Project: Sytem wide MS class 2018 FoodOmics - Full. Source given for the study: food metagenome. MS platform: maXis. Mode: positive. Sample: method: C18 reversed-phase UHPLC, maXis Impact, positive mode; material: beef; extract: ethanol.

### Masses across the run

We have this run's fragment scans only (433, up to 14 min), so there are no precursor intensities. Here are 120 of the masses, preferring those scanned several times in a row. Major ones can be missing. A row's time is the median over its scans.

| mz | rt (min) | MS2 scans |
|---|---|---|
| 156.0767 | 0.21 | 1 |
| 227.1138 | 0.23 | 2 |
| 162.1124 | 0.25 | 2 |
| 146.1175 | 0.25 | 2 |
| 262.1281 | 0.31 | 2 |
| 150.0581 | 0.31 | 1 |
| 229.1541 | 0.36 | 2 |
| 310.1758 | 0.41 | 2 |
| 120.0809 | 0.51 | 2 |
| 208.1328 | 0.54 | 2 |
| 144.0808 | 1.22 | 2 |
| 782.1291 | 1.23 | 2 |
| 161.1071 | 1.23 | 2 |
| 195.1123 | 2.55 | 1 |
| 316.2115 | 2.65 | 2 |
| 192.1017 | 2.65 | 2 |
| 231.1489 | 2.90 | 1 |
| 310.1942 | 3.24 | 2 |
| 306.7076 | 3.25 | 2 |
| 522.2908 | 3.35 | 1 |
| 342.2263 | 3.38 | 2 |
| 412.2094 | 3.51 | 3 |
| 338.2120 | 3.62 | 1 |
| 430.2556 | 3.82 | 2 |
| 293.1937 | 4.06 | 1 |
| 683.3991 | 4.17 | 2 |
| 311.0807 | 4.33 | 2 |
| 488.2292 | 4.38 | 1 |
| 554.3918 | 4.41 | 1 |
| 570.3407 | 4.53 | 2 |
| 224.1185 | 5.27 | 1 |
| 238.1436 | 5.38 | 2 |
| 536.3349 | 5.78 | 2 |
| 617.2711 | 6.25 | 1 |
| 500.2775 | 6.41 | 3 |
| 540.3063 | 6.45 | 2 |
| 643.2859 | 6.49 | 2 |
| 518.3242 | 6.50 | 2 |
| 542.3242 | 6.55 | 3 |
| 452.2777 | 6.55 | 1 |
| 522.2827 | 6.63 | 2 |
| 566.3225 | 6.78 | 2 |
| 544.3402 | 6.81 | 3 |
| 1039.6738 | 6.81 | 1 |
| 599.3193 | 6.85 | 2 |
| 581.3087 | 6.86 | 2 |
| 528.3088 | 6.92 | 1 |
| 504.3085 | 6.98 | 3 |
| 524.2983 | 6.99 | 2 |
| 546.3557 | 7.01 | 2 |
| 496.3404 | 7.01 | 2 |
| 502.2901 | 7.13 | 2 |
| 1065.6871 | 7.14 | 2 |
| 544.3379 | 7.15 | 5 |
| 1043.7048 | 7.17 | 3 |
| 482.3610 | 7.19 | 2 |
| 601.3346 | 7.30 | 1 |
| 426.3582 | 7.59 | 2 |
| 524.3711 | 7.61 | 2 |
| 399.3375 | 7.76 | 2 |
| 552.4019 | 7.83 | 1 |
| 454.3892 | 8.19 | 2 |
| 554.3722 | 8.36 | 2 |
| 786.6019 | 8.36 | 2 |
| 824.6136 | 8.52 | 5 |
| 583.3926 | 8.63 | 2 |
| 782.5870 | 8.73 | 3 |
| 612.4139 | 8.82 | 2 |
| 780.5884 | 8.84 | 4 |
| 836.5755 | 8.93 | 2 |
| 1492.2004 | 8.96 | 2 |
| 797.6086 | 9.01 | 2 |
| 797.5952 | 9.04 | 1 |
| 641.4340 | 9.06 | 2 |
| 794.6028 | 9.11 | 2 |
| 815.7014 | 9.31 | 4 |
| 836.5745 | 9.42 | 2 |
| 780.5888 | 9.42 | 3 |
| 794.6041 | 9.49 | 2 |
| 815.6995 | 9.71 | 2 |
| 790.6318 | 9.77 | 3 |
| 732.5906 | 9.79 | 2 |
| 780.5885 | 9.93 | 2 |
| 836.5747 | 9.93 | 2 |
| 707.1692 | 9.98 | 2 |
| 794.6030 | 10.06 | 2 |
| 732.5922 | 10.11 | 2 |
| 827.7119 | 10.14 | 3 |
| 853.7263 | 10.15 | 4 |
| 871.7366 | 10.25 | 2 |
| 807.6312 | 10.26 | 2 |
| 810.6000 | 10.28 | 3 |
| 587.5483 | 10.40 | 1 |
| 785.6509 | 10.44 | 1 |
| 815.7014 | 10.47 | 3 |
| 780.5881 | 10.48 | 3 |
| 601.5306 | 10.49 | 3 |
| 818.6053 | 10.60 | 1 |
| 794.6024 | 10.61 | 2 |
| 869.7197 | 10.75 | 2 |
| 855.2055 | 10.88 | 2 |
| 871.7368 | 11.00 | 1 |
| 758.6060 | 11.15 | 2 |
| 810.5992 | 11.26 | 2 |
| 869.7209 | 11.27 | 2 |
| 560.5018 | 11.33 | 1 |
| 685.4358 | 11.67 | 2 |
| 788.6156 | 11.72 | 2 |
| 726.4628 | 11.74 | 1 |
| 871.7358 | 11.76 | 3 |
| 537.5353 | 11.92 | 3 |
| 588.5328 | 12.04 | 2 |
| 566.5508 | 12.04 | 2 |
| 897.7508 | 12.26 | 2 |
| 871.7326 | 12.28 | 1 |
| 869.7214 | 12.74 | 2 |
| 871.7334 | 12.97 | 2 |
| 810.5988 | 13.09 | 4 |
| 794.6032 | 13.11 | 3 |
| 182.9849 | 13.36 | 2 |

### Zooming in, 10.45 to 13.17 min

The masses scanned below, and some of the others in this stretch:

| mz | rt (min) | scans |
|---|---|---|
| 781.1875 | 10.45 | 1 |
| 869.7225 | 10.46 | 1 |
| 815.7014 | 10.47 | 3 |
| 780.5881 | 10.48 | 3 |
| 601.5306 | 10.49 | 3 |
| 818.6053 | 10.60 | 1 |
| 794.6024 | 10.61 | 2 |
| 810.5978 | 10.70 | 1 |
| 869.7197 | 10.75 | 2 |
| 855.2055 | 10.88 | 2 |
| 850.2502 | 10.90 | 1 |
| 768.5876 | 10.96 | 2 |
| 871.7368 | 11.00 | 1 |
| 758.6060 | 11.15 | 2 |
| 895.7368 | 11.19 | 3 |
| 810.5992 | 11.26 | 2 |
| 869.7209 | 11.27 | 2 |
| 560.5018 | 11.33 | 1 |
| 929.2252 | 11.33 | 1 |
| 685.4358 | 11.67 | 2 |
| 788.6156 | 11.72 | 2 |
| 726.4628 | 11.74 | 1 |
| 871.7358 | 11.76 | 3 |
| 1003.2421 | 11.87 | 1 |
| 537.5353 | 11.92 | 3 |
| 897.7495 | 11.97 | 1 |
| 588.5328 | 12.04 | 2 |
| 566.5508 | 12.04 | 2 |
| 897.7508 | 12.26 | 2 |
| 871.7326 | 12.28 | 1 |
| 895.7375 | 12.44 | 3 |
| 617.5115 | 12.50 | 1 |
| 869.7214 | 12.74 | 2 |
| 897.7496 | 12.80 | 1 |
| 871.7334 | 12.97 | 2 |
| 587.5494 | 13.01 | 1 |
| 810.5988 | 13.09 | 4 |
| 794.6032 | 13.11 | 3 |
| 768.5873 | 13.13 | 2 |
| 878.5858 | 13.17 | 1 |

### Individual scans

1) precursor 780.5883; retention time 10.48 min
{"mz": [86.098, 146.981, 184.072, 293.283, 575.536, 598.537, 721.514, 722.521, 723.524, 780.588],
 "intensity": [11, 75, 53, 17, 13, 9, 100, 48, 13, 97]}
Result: C43H84NNaO7P+; most likely C43H84NO7P as [M+Na]+. No structure assigned. (p = 0.92).
Fragment ions: 780.588: C43H84NNaO7P+ (precursor); 721.514: C40H75NaO7P+; 293.283: C18H38NaO+; 146.981: C2H5NaO4P+

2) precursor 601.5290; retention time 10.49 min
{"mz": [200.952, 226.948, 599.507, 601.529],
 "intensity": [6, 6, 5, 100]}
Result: Likely inorganic or metal-containing ion. (p = 0.80)

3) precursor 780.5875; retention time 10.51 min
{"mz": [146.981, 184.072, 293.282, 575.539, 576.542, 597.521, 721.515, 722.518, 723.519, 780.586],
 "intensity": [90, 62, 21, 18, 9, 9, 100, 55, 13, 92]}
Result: C43H84NNaO7P+; most likely C43H84NO7P as [M+Na]+. No structure assigned. (p = 0.92).
Fragment ions: 780.586: C43H84NNaO7P+ (precursor); 721.515: C40H75NaO7P+; 293.282: C18H38NaO+; 146.981: C2H5NaO4P+

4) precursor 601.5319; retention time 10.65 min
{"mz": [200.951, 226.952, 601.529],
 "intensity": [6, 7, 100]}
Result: Likely inorganic or metal-containing ion. A better scan would help confirm this. (p = 0.76)

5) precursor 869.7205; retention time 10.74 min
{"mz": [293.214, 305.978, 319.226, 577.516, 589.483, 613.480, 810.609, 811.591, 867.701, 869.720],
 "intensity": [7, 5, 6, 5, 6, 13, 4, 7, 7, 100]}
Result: Tentative composition C53H98NaO7+. This spectrum alone may not be enough to confirm it.

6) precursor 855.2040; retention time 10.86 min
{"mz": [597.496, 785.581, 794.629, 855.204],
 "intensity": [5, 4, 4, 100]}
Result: Likely siloxane background ion. A better scan would help confirm this. (p = 0.93)

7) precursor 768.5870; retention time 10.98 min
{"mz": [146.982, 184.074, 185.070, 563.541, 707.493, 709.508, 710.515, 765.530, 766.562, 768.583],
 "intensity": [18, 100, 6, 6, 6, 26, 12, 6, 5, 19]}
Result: Formula: undetermined. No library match. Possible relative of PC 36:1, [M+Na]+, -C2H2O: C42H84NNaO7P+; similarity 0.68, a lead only.

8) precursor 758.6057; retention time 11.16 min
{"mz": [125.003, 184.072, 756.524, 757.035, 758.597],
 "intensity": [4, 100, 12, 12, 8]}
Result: Ion formula C43H85NO7P+; adduct and structure open.

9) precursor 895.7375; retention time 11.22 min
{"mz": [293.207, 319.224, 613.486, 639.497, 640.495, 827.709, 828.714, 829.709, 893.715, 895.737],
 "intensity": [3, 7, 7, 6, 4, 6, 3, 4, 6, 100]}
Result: Tentative composition C55H100NaO7+.
Fragment ions: 895.737: C55H100NaO7+ (precursor); 827.709: C51H96NaO6+; 639.497: C39H68NaO5+; 613.486: C39H65O5+; 319.224: C18H32NaO3+

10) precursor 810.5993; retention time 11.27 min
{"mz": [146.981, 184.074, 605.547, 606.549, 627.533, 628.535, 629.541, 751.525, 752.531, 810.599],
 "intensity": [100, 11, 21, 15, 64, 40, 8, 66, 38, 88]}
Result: Ion formula C44H86NNaO8P+; adduct and structure open. (p = 0.94).
Fragment ions: 810.599: C44H86NNaO8P+ (precursor); 751.525: C41H77NaO8P+; 627.533: C39H72NaO4+; 606.549: C38H72NO4+; 146.981: C2H5NaO4P+

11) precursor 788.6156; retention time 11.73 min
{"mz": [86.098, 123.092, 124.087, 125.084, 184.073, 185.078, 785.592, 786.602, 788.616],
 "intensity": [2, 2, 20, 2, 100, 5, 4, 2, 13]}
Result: Level 3: PC 36:1 | C44H86NO8P | [M+H]+.

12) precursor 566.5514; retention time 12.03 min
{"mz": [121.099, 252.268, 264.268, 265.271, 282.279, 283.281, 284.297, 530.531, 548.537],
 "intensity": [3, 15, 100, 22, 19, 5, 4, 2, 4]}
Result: Cer 18:1;O2/18:0, C36H71NO3, [M+H]+; ceramide by its class-specific fragments.
Fragment ions: 282.279: C18H36NO+; 252.268: C17H34N+

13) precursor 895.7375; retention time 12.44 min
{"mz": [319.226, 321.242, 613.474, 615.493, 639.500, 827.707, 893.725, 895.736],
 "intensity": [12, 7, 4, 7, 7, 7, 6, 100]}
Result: Tentative composition C55H100NaO7+.
Fragment ions: 895.736: C55H100NaO7+ (precursor); 639.500: C39H68NaO5+; 319.226: C18H32NaO3+

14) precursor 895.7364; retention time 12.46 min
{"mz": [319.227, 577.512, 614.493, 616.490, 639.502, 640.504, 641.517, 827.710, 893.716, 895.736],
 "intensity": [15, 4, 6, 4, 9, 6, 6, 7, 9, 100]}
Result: Tentative composition C55H100NaO7+.
Fragment ions: 895.736: C55H100NaO7+ (precursor); 827.710: C51H96NaO6+; 641.517: C41H69O5+; 640.504: C39H69NaO5+•; 614.493: C39H66O5+•

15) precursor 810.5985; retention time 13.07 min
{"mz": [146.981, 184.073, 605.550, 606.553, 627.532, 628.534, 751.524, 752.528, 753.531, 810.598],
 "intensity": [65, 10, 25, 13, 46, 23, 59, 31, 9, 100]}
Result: Ion formula C44H86NNaO8P+; adduct and structure open. (p = 0.94).
Fragment ions: 810.598: C44H86NNaO8P+ (precursor); 751.524: C41H77NaO8P+; 627.532: C39H72NaO4+; 146.981: C2H5NaO4P+

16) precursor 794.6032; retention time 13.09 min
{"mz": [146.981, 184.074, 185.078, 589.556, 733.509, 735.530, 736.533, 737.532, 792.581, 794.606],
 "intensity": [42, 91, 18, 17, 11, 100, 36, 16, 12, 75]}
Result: Ion C44H86NNaO7P+; neutral C44H86NO7P, RDBE 3; structure open.
Fragment ions: 794.606: C44H86NNaO7P+ (precursor); 735.530: C41H77NaO7P+; 146.981: C2H5NaO4P+

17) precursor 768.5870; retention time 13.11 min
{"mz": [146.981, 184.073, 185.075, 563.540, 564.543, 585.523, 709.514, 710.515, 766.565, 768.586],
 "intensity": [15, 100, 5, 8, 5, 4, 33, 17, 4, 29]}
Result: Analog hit: PC 36:1 | [M+Na]+ | delta -42.0106 | -C2H2O. (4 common, 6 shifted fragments) Likely C42H84NO7P, observed as [M+Na]+. The formula is firmer than the structure.
Fragment ions: 768.586: C42H84NNaO7P+ (precursor); 709.514: C39H75NaO7P+

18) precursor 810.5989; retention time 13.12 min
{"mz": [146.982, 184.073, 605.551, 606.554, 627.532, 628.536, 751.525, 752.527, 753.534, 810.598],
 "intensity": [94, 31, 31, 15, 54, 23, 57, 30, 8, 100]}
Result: Ion formula C44H86NNaO8P+; adduct and structure open. (p = 0.94). Likely class: Glycerophospholipids.
Fragment ions: 810.598: C44H86NNaO8P+ (precursor); 751.525: C41H77NaO8P+; 627.532: C39H72NaO4+; 146.982: C2H5NaO4P+

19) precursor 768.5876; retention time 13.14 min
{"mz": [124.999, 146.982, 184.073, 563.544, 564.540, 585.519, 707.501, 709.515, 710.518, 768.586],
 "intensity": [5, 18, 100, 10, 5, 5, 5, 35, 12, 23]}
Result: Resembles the [M+Na]+ spectrum of PC 36:1 (m/z 810.5983); the precursor differs by -C2H2O. 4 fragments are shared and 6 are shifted. Ion C42H84NNaO7P+, neutral C42H84NO7P. The formula is firmer than the structure.
Fragment ions: 768.586: C42H84NNaO7P+ (precursor); 709.515: C39H75NaO7P+; 146.982: C2H5NaO4P+

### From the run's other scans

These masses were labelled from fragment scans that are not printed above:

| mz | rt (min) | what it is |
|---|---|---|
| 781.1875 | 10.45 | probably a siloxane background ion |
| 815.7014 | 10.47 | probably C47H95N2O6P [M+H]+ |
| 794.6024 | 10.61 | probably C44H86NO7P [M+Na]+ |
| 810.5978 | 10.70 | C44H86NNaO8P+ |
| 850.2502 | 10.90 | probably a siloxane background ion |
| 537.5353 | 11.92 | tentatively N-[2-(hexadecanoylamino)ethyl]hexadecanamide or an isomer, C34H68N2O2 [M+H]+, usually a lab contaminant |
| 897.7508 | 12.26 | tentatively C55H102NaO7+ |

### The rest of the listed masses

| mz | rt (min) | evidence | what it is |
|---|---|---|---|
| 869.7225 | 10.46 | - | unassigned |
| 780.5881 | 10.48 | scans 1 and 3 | probably C43H84NO7P [M+Na]+ |
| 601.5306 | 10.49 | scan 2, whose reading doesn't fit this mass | unassigned |
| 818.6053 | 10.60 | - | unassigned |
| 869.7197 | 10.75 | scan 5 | tentatively C53H98NaO7+ |
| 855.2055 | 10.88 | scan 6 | probably a siloxane background ion |
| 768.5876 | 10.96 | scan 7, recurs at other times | unassigned (perhaps background, or a peak's tail) |
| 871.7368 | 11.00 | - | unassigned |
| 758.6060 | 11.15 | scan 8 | probably C43H85NO7P+ |
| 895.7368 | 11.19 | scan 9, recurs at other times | tentatively C55H100NaO7+ (perhaps background, or a peak's tail) |
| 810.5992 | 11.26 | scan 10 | C44H86NNaO8P+ |
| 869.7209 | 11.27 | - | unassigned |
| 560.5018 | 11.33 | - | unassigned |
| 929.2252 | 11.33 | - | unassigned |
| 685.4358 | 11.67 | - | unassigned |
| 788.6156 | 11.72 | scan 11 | PC 36:1, C44H86NO8P [M+H]+ |
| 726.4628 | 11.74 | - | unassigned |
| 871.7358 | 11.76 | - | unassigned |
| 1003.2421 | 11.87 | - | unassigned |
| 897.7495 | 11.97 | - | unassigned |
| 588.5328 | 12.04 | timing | probably [M+Na]+ of the molecule that gives 566.5508 (Cer 18:1;O2/18:0) |
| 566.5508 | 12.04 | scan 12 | Cer 18:1;O2/18:0, C36H71NO3 [M+H]+ |
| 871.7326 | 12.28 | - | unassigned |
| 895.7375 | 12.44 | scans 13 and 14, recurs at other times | tentatively C55H100NaO7+ (perhaps background, or a peak's tail) |
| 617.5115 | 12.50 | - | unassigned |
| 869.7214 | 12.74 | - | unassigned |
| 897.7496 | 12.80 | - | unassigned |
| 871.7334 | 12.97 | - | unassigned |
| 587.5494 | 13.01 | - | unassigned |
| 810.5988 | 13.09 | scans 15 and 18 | C44H86NNaO8P+ |
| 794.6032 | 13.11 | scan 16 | C44H86NNaO7P+ |
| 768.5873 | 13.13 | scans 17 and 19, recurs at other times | probably C42H84NO7P [M+Na]+ (perhaps background, or a peak's tail) |
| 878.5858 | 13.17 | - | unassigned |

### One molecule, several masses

- At 12.04 min, 2 masses probably come from one molecule, Cer 18:1;O2/18:0 (C36H71NO3): 566.5508 [M+H]+ and 588.5328 [M+Na]+.